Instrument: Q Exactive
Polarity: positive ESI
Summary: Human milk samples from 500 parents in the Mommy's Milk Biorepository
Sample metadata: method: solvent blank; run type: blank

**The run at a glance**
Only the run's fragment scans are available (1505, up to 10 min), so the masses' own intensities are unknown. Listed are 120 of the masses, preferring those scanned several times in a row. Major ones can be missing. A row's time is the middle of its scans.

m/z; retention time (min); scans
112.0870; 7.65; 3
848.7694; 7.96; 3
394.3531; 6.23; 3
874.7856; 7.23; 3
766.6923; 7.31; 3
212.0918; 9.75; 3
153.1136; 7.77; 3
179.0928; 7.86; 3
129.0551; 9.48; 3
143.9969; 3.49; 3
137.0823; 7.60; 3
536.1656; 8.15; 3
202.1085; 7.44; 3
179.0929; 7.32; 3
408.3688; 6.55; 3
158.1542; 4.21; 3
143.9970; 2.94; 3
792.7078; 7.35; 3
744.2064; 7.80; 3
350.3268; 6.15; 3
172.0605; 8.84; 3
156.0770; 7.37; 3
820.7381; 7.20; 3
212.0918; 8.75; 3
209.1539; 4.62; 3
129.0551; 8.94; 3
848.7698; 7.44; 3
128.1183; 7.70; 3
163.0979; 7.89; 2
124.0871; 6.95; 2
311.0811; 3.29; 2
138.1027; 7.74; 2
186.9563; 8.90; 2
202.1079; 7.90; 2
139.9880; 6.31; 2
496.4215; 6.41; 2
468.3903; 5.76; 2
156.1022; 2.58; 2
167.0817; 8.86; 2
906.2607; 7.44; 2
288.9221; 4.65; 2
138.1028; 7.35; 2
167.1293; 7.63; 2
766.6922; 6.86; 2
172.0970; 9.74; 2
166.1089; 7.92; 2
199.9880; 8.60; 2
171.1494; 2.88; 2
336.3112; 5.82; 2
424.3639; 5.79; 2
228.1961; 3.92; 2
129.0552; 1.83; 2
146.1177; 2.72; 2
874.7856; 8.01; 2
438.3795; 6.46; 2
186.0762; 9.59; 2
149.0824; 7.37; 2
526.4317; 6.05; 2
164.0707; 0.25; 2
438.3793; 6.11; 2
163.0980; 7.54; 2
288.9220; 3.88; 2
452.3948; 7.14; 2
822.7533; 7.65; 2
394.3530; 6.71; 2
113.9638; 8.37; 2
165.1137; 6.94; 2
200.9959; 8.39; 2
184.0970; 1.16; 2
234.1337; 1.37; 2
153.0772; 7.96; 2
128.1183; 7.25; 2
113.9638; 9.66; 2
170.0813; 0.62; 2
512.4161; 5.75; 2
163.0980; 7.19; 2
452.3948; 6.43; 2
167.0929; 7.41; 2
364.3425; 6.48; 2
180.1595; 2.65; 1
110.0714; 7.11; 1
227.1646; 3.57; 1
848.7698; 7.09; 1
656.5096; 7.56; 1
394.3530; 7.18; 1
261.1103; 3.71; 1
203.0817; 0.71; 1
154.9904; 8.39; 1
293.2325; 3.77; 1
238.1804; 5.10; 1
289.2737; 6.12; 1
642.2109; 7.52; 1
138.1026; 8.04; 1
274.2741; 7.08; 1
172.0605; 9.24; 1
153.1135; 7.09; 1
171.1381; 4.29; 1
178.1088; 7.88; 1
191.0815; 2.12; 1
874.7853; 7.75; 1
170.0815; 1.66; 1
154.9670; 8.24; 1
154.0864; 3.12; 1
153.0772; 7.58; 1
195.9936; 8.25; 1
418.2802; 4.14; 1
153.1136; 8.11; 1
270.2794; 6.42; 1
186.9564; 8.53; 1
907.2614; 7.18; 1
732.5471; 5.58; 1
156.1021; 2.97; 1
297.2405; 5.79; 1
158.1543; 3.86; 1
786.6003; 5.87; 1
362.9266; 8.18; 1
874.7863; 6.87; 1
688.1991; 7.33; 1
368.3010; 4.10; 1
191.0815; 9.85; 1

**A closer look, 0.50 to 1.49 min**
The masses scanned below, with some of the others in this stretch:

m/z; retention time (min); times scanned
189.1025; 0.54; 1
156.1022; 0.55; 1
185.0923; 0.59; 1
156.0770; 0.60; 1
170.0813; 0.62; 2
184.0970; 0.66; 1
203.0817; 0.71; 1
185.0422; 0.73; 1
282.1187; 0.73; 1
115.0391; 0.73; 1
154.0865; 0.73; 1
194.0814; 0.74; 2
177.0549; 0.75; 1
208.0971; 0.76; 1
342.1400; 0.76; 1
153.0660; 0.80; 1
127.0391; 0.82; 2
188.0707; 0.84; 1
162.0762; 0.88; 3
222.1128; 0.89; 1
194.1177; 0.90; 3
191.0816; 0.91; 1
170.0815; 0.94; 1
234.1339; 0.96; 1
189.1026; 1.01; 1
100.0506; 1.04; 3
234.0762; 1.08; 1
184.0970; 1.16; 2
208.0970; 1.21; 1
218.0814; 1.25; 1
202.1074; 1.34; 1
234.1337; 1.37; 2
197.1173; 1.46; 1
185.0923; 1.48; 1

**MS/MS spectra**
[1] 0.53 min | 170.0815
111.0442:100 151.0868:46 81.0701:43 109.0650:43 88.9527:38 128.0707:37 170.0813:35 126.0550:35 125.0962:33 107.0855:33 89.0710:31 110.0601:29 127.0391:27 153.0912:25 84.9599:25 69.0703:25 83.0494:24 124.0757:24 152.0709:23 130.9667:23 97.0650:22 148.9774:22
Ion formula C8H12NO3+; adduct and structure open. Confidence 1.00.
Peak formulas, by exact mass:
  69.0703 C5H9+
  81.0701 C6H9+
  83.0494 C5H7O+
  97.0650 C6H9O+
  109.0650 C7H9O+
  110.0601 C6H8NO+
  111.0442 C6H7O2+
  124.0757 C7H10NO+
  126.0550 C6H8NO2+
  127.0391 C6H7O3+
  128.0707 C6H10NO2+
  152.0709 C8H10NO2+
  170.0813 precursor

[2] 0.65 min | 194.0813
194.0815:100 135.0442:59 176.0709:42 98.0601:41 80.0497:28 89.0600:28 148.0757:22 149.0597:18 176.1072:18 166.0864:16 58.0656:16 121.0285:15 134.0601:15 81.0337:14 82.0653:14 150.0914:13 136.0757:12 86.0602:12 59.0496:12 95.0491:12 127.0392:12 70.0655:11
Ion formula C10H12NO3+; adduct and structure open. Confidence 0.99.
Peak formulas, by exact mass:
  58.0656 C3H8N+
  59.0496 C3H7O+
  70.0655 C4H8N+
  80.0497 C5H6N+
  81.0337 C5H5O+
  82.0653 C5H8N+
  86.0602 C4H8NO+
  89.0600 C4H9O2+
  95.0491 C6H7O+
  98.0601 C5H8NO+
  121.0285 C7H5O2+
  127.0392 C6H7O3+
  134.0601 C8H8NO+
  135.0442 C8H7O2+
  136.0757 C8H10NO+
  148.0757 C9H10NO+
  149.0597 C9H9O2+
  150.0914 C9H12NO+
  166.0864 C9H12NO2+
  176.0709 C10H10NO2+
  194.0815 precursor

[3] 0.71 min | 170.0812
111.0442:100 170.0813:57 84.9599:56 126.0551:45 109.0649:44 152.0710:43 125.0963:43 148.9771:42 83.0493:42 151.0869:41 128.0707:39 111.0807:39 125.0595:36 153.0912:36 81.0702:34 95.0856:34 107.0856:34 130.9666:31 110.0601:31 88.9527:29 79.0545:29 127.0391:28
Ion formula C8H12NO3+; adduct and structure open. Confidence 1.00.
Peak formulas, by exact mass:
  79.0545 C6H7+
  81.0702 C6H9+
  83.0493 C5H7O+
  95.0856 C7H11+
  109.0649 C7H9O+
  110.0601 C6H8NO+
  111.0442 C6H7O2+
  111.0807 C7H11O+
  125.0595 C7H9O2+
  126.0551 C6H8NO2+
  127.0391 C6H7O3+
  128.0707 C6H10NO2+
  152.0710 C8H10NO2+
  170.0813 precursor

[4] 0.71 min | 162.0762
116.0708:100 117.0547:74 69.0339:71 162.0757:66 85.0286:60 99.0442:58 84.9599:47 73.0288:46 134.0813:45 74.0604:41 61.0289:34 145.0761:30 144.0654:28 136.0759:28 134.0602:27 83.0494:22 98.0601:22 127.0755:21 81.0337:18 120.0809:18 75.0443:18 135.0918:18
Ion formula C6H12NO4+; adduct and structure open. Confidence 0.97.
Peak formulas, by exact mass:
  61.0289 C2H5O2+
  69.0339 C4H5O+
  73.0288 C3H5O2+
  74.0604 C3H8NO+
  75.0443 C3H7O2+
  81.0337 C5H5O+
  83.0494 C5H7O+
  85.0286 C4H5O2+
  98.0601 C5H8NO+
  99.0442 C5H7O2+
  116.0708 C5H10NO2+
  117.0547 C5H9O3+
  134.0813 C5H12NO3+
  144.0654 C6H10NO3+
  162.0757 precursor

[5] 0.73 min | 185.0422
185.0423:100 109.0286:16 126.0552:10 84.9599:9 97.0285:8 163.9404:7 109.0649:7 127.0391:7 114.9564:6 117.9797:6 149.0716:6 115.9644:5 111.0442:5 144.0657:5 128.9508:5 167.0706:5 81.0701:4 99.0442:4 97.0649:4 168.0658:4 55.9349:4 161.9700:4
Ion formula C6H10NaO5+; adduct and structure open. Another ion of the same compound would help confirm this.

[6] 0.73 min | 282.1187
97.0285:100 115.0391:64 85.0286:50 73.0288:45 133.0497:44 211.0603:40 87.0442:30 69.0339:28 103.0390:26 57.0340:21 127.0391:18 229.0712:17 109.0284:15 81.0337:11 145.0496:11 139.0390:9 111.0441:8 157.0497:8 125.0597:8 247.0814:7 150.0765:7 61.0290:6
Ion formula C10H20NO8+; adduct and structure open. Confidence 0.97.
Peak formulas, by exact mass:
  57.0340 C3H5O+
  61.0290 C2H5O2+
  69.0339 C4H5O+
  73.0288 C3H5O2+
  81.0337 C5H5O+
  85.0286 C4H5O2+
  87.0442 C4H7O2+
  97.0285 C5H5O2+
  103.0390 C4H7O3+
  109.0284 C6H5O2+
  111.0441 C6H7O2+
  115.0391 C5H7O3+
  125.0597 C7H9O2+
  127.0391 C6H7O3+
  133.0497 C5H9O4+
  139.0390 C7H7O3+
  145.0496 C6H9O4+
  150.0765 C5H12NO4+
  157.0497 C7H9O4+
  211.0603 C10H11O5+
  229.0712 C10H13O6+
  247.0814 C10H15O7+

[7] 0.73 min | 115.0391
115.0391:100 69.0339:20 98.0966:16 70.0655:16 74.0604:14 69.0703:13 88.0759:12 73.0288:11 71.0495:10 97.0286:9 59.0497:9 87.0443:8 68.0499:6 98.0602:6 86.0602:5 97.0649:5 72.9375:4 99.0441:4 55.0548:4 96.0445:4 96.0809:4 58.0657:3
Neutral losses: H2O to 97.0286, C2H2O to 73.0288, CO2 to 71.0495, CH2O2 to 69.0339. Low-mass fragments fit 99.0441 C5H7O2+, 97.0286 C5H5O2+, 87.0443 C4H7O2+, 73.0288 C3H5O2+, 71.0495 C4H7O+, 69.0339 C4H5O+, 59.0497 C3H7O+, 55.0548 C4H7+.

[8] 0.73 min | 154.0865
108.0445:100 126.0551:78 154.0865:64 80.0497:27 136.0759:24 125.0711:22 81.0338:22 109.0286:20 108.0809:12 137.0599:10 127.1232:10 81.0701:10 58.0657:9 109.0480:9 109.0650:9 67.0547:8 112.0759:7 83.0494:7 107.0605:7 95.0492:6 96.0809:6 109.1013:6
Ion formula C8H12NO2+; adduct and structure open. Confidence 0.99.
Peak formulas, by exact mass:
  58.0657 C3H8N+
  67.0547 C5H7+
  80.0497 C5H6N+
  81.0338 C5H5O+
  81.0701 C6H9+
  83.0494 C5H7O+
  95.0492 C6H7O+
  96.0809 C6H10N+
  108.0445 C6H6NO+
  108.0809 C7H10N+
  109.0286 C6H5O2+
  109.0650 C7H9O+
  112.0759 C6H10NO+
  126.0551 C6H8NO2+
  136.0759 C8H10NO+
  137.0599 C8H9O2+
  154.0865 precursor

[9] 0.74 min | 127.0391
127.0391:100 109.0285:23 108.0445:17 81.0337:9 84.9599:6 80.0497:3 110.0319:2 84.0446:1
Ion formula C6H7O3+; adduct and structure open. Confidence 0.98.
Peak formulas, by exact mass:
  81.0337 C5H5O+
  109.0285 C6H5O2+
  127.0391 precursor

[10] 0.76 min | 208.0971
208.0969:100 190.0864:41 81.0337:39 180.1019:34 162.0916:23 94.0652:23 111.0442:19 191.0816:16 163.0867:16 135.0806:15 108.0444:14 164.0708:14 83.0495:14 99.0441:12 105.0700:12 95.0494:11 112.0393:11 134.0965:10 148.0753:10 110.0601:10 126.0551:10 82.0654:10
Ion formula C11H14NO3+; adduct and structure open. Confidence 0.98.
Peak formulas, by exact mass:
  81.0337 C5H5O+
  82.0654 C5H8N+
  83.0495 C5H7O+
  94.0652 C6H8N+
  95.0494 C6H7O+
  99.0441 C5H7O2+
  105.0700 C8H9+
  108.0444 C6H6NO+
  110.0601 C6H8NO+
  111.0442 C6H7O2+
  112.0393 C5H6NO2+
  126.0551 C6H8NO2+
  134.0965 C9H12N+
  135.0806 C9H11O+
  148.0753 C9H10NO+
  162.0916 C10H12NO+
  164.0708 C9H10NO2+
  180.1019 C10H14NO2+
  190.0864 C11H12NO2+
  208.0969 precursor

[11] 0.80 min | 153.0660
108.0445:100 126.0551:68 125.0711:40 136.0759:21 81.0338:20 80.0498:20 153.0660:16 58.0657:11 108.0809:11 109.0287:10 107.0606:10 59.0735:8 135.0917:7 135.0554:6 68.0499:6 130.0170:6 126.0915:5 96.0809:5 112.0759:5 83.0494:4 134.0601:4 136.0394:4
Ion C7H9N2O2+, likely [M+H]+ of C7H8N2O2; structure open. Confidence 0.85.
Peak formulas, by exact mass:
  68.0499 C4H6N+
  80.0498 C5H6N+
  81.0338 C5H5O+
  83.0494 C5H7O+
  107.0606 C6H7N2+
  108.0445 C6H6NO+
  109.0287 C6H5O2+
  125.0711 C6H9N2O+
  126.0551 C6H8NO2+
  135.0554 C7H7N2O+
  136.0394 C7H6NO2+
  153.0660 precursor

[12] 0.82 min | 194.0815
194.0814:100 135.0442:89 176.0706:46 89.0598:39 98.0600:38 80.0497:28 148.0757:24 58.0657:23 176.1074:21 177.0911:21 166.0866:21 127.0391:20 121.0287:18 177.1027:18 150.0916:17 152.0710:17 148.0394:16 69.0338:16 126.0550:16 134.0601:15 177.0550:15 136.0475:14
Ion formula C10H12NO3+; adduct and structure open. Confidence 0.99.
Peak formulas, by exact mass:
  58.0657 C3H8N+
  69.0338 C4H5O+
  80.0497 C5H6N+
  89.0598 C4H9O2+
  98.0600 C5H8NO+
  121.0287 C7H5O2+
  126.0550 C6H8NO2+
  127.0391 C6H7O3+
  134.0601 C8H8NO+
  135.0442 C8H7O2+
  148.0394 C8H6NO2+
  148.0757 C9H10NO+
  150.0916 C9H12NO+
  152.0710 C8H10NO2+
  166.0866 C9H12NO2+
  176.0706 C10H10NO2+
  177.0550 C10H9O3+
  194.0814 precursor

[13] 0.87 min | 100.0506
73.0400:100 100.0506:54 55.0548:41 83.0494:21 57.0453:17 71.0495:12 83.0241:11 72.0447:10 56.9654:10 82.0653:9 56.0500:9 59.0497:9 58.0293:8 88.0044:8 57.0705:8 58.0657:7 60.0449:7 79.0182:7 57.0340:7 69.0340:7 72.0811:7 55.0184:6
Ion C3H6N3O+, likely [M+H]+ of C3H5N3O; structure open. Confidence 0.96.
Peak formulas, by exact mass:
  57.0453 C2H5N2+
  58.0293 C2H4NO+
  60.0449 C2H6NO+
  73.0400 C2H5N2O+
  83.0241 C3H3N2O+
  100.0506 precursor
Candidates for C3H5N3O [M+H]+, with the chance of each:
  cyanomethylurea, N#CCNC(N)=O: 12%
  5-amino-1H-imidazol-4-ol, Nc1[nH]cnc1O: 7%
  N=C1OC(=N)C1N (in silico): 6%
  4-amino-1,3-dihydroimidazol-2-one, Nc1c[nH]c(=O)[nH]1: 5%
  2,5-dihydro-1H-1,3,5-triazin-6-one, O=C1NC=NCN1: 5%
  other: 65%

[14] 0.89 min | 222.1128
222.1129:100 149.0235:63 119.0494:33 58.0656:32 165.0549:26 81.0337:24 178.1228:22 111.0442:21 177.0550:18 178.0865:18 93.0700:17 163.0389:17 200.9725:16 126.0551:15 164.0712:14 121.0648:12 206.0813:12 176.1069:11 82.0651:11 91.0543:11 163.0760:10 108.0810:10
Ion formula C12H16NO3+; adduct and structure open. Confidence 0.98.
Peak formulas, by exact mass:
  58.0656 C3H8N+
  81.0337 C5H5O+
  82.0651 C5H8N+
  91.0543 C7H7+
  93.0700 C7H9+
  108.0810 C7H10N+
  111.0442 C6H7O2+
  119.0494 C8H7O+
  121.0648 C8H9O+
  126.0551 C6H8NO2+
  149.0235 C8H5O3+
  163.0389 C9H7O3+
  163.0760 C10H11O2+
  164.0712 C9H10NO2+
  165.0549 C9H9O3+
  176.1069 C11H14NO+
  177.0550 C10H9O3+
  178.0865 C10H12NO2+
  178.1228 C11H16NO+
  206.0813 C11H12NO3+
  222.1129 precursor

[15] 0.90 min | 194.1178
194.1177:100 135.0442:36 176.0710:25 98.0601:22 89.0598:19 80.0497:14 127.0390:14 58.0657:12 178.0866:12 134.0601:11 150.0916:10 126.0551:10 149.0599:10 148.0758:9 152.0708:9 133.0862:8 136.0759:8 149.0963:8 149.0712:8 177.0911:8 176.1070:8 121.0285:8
Ion formula C11H16NO2+; adduct and structure open. Confidence 0.94.
Peak formulas, by exact mass:
  58.0657 C3H8N+
  80.0497 C5H6N+
  98.0601 C5H8NO+
  121.0285 C7H5O2+
  126.0551 C6H8NO2+
  134.0601 C8H8NO+
  135.0442 C8H7O2+
  136.0759 C8H10NO+
  148.0758 C9H10NO+
  149.0599 C9H9O2+
  149.0963 C10H13O+
  150.0916 C9H12NO+
  152.0708 C8H10NO2+
  176.1070 C11H14NO+
  177.0911 C11H13O2+
  178.0866 C10H12NO2+
  194.1177 precursor

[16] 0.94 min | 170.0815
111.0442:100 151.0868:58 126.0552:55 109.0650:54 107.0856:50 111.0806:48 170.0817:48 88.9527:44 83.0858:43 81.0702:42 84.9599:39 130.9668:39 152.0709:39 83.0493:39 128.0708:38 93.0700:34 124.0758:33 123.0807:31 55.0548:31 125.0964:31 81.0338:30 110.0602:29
Ion formula C8H12NO3+; adduct and structure open. Confidence 1.00.
Peak formulas, by exact mass:
  55.0548 C4H7+
  81.0338 C5H5O+
  81.0702 C6H9+
  83.0493 C5H7O+
  83.0858 C6H11+
  93.0700 C7H9+
  109.0650 C7H9O+
  110.0602 C6H8NO+
  111.0442 C6H7O2+
  111.0806 C7H11O+
  124.0758 C7H10NO+
  126.0552 C6H8NO2+
  128.0708 C6H10NO2+
  152.0709 C8H10NO2+
  170.0817 precursor

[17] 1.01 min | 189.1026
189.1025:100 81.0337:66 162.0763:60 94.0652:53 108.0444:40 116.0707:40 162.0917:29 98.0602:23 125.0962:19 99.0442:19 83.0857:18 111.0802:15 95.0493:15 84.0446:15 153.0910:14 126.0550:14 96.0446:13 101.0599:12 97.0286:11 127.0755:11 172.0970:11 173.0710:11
Ion C11H13N2O+, likely [M+H]+ of C11H12N2O; structure open. Confidence 0.80.
Peak formulas, by exact mass:
  81.0337 C5H5O+
  84.0446 C4H6NO+
  94.0652 C6H8N+
  95.0493 C6H7O+
  96.0446 C5H6NO+
  98.0602 C5H8NO+
  108.0444 C6H6NO+
  111.0802 C7H11O+
  162.0917 C10H12NO+
  173.0710 C10H9N2O+
  189.1025 precursor

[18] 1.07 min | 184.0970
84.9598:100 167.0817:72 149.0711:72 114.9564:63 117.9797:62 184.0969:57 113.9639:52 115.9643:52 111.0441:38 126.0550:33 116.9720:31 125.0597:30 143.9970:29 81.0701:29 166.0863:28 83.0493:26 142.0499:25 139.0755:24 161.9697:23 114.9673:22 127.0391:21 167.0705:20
Neutral losses: NH3 to 167.0705, H2O to 166.0863, C3H6 to 142.0499, CH3NO to 139.0755. Low-mass fragments fit 142.0499 C6H8NO3+, 139.0755 C8H11O2+, 127.0391 C6H7O3+, 126.0550 C6H8NO2+, 125.0597 C7H9O2+, 111.0441 C6H7O2+, 83.0493 C5H7O+, 81.0701 C6H9+.

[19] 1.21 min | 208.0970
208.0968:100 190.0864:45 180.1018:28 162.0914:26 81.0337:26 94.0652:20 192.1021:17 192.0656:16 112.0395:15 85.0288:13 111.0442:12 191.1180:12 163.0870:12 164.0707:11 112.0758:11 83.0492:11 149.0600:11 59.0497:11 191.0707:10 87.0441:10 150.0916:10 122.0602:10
Ion C11H14NO3+, likely [M+H]+ of C11H13NO3; structure open. Confidence 0.79.
Peak formulas, by exact mass:
  59.0497 C3H7O+
  81.0337 C5H5O+
  83.0492 C5H7O+
  85.0288 C4H5O2+
  87.0441 C4H7O2+
  94.0652 C6H8N+
  111.0442 C6H7O2+
  112.0395 C5H6NO2+
  112.0758 C6H10NO+
  122.0602 C7H8NO+
  149.0600 C9H9O2+
  150.0916 C9H12NO+
  162.0914 C10H12NO+
  164.0707 C9H10NO2+
  180.1018 C10H14NO2+
  190.0864 C11H12NO2+
  191.0707 C11H11O3+
  192.0656 C10H10NO3+
  208.0968 precursor
Candidates for C11H13NO3 [M+H]+, with the chance of each:
  N-acetylphenylalanine, CC(=O)NC(Cc1ccccc1)C(=O)O: 12%
  other: 88%

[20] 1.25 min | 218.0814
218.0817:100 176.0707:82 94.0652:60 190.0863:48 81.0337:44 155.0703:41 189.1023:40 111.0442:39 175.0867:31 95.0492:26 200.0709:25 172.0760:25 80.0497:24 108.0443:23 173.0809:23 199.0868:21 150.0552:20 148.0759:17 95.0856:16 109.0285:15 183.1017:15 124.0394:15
Ion formula C12H12NO3+; adduct and structure open. Confidence 0.98.
Peak formulas, by exact mass:
  80.0497 C5H6N+
  81.0337 C5H5O+
  94.0652 C6H8N+
  95.0492 C6H7O+
  108.0443 C6H6NO+
  109.0285 C6H5O2+
  111.0442 C6H7O2+
  124.0394 C6H6NO2+
  148.0759 C9H10NO+
  150.0552 C8H8NO2+
  172.0760 C11H10NO+
  176.0707 C10H10NO2+
  190.0863 C11H12NO2+
  200.0709 C12H10NO2+
  218.0817 precursor

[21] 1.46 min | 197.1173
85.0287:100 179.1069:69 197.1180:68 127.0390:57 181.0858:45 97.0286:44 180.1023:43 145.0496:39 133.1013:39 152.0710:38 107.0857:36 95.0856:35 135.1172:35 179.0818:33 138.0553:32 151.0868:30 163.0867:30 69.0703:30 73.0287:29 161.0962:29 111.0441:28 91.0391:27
Formula only (level 4): ion C11H17O3+; adduct uncertain.
Peak formulas, by exact mass:
  69.0703 C5H9+
  73.0287 C3H5O2+
  85.0287 C4H5O2+
  91.0391 C3H7O3+
  95.0856 C7H11+
  97.0286 C5H5O2+
  107.0857 C8H11+
  111.0441 C6H7O2+
  127.0390 C6H7O3+
  133.1013 C10H13+
  135.1172 C10H15+
  161.0962 C11H13O+
  179.1069 C11H15O2+
  181.0858 C10H13O3+
  197.1180 precursor

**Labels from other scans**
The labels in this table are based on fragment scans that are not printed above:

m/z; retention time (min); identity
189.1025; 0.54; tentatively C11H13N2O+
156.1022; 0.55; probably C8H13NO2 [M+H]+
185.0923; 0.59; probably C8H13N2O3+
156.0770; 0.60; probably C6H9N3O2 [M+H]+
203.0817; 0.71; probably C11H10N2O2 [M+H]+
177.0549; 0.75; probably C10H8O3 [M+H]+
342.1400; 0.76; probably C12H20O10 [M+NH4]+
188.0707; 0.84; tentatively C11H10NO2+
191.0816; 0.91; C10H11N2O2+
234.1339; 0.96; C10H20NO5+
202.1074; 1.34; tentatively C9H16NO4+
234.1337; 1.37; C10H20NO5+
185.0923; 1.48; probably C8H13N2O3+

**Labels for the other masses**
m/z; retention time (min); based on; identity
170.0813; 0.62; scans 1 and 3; C8H12NO3+
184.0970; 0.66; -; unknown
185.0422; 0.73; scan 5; probably C6H10NaO5+
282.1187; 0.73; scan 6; C10H20NO8+
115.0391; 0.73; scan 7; unknown
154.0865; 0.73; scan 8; C8H12NO2+
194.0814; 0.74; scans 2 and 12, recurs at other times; C10H12NO3+ (perhaps background, or a peak's tail)
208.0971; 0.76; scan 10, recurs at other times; C11H14NO3+ (perhaps background, or a peak's tail)
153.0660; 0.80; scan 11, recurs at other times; probably C7H8N2O2 [M+H]+ (perhaps background, or a peak's tail)
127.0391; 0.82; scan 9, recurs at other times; C6H7O3+ (perhaps background, or a peak's tail)
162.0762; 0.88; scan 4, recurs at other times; C6H12NO4+ (perhaps background, or a peak's tail)
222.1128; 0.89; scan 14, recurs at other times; C12H16NO3+ (perhaps background, or a peak's tail)
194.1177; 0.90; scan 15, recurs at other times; C11H16NO2+ (perhaps background, or a peak's tail)
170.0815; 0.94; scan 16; C8H12NO3+
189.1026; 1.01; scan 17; probably C11H12N2O [M+H]+
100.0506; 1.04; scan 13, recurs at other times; probably C3H5N3O [M+H]+ (perhaps background, or a peak's tail)
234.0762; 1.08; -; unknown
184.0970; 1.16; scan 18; unknown
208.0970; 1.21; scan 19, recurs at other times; probably C11H13NO3 [M+H]+ (perhaps background, or a peak's tail)
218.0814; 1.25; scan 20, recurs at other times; C12H12NO3+ (perhaps background, or a peak's tail)
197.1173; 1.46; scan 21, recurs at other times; C11H17O3+ (perhaps background, or a peak's tail)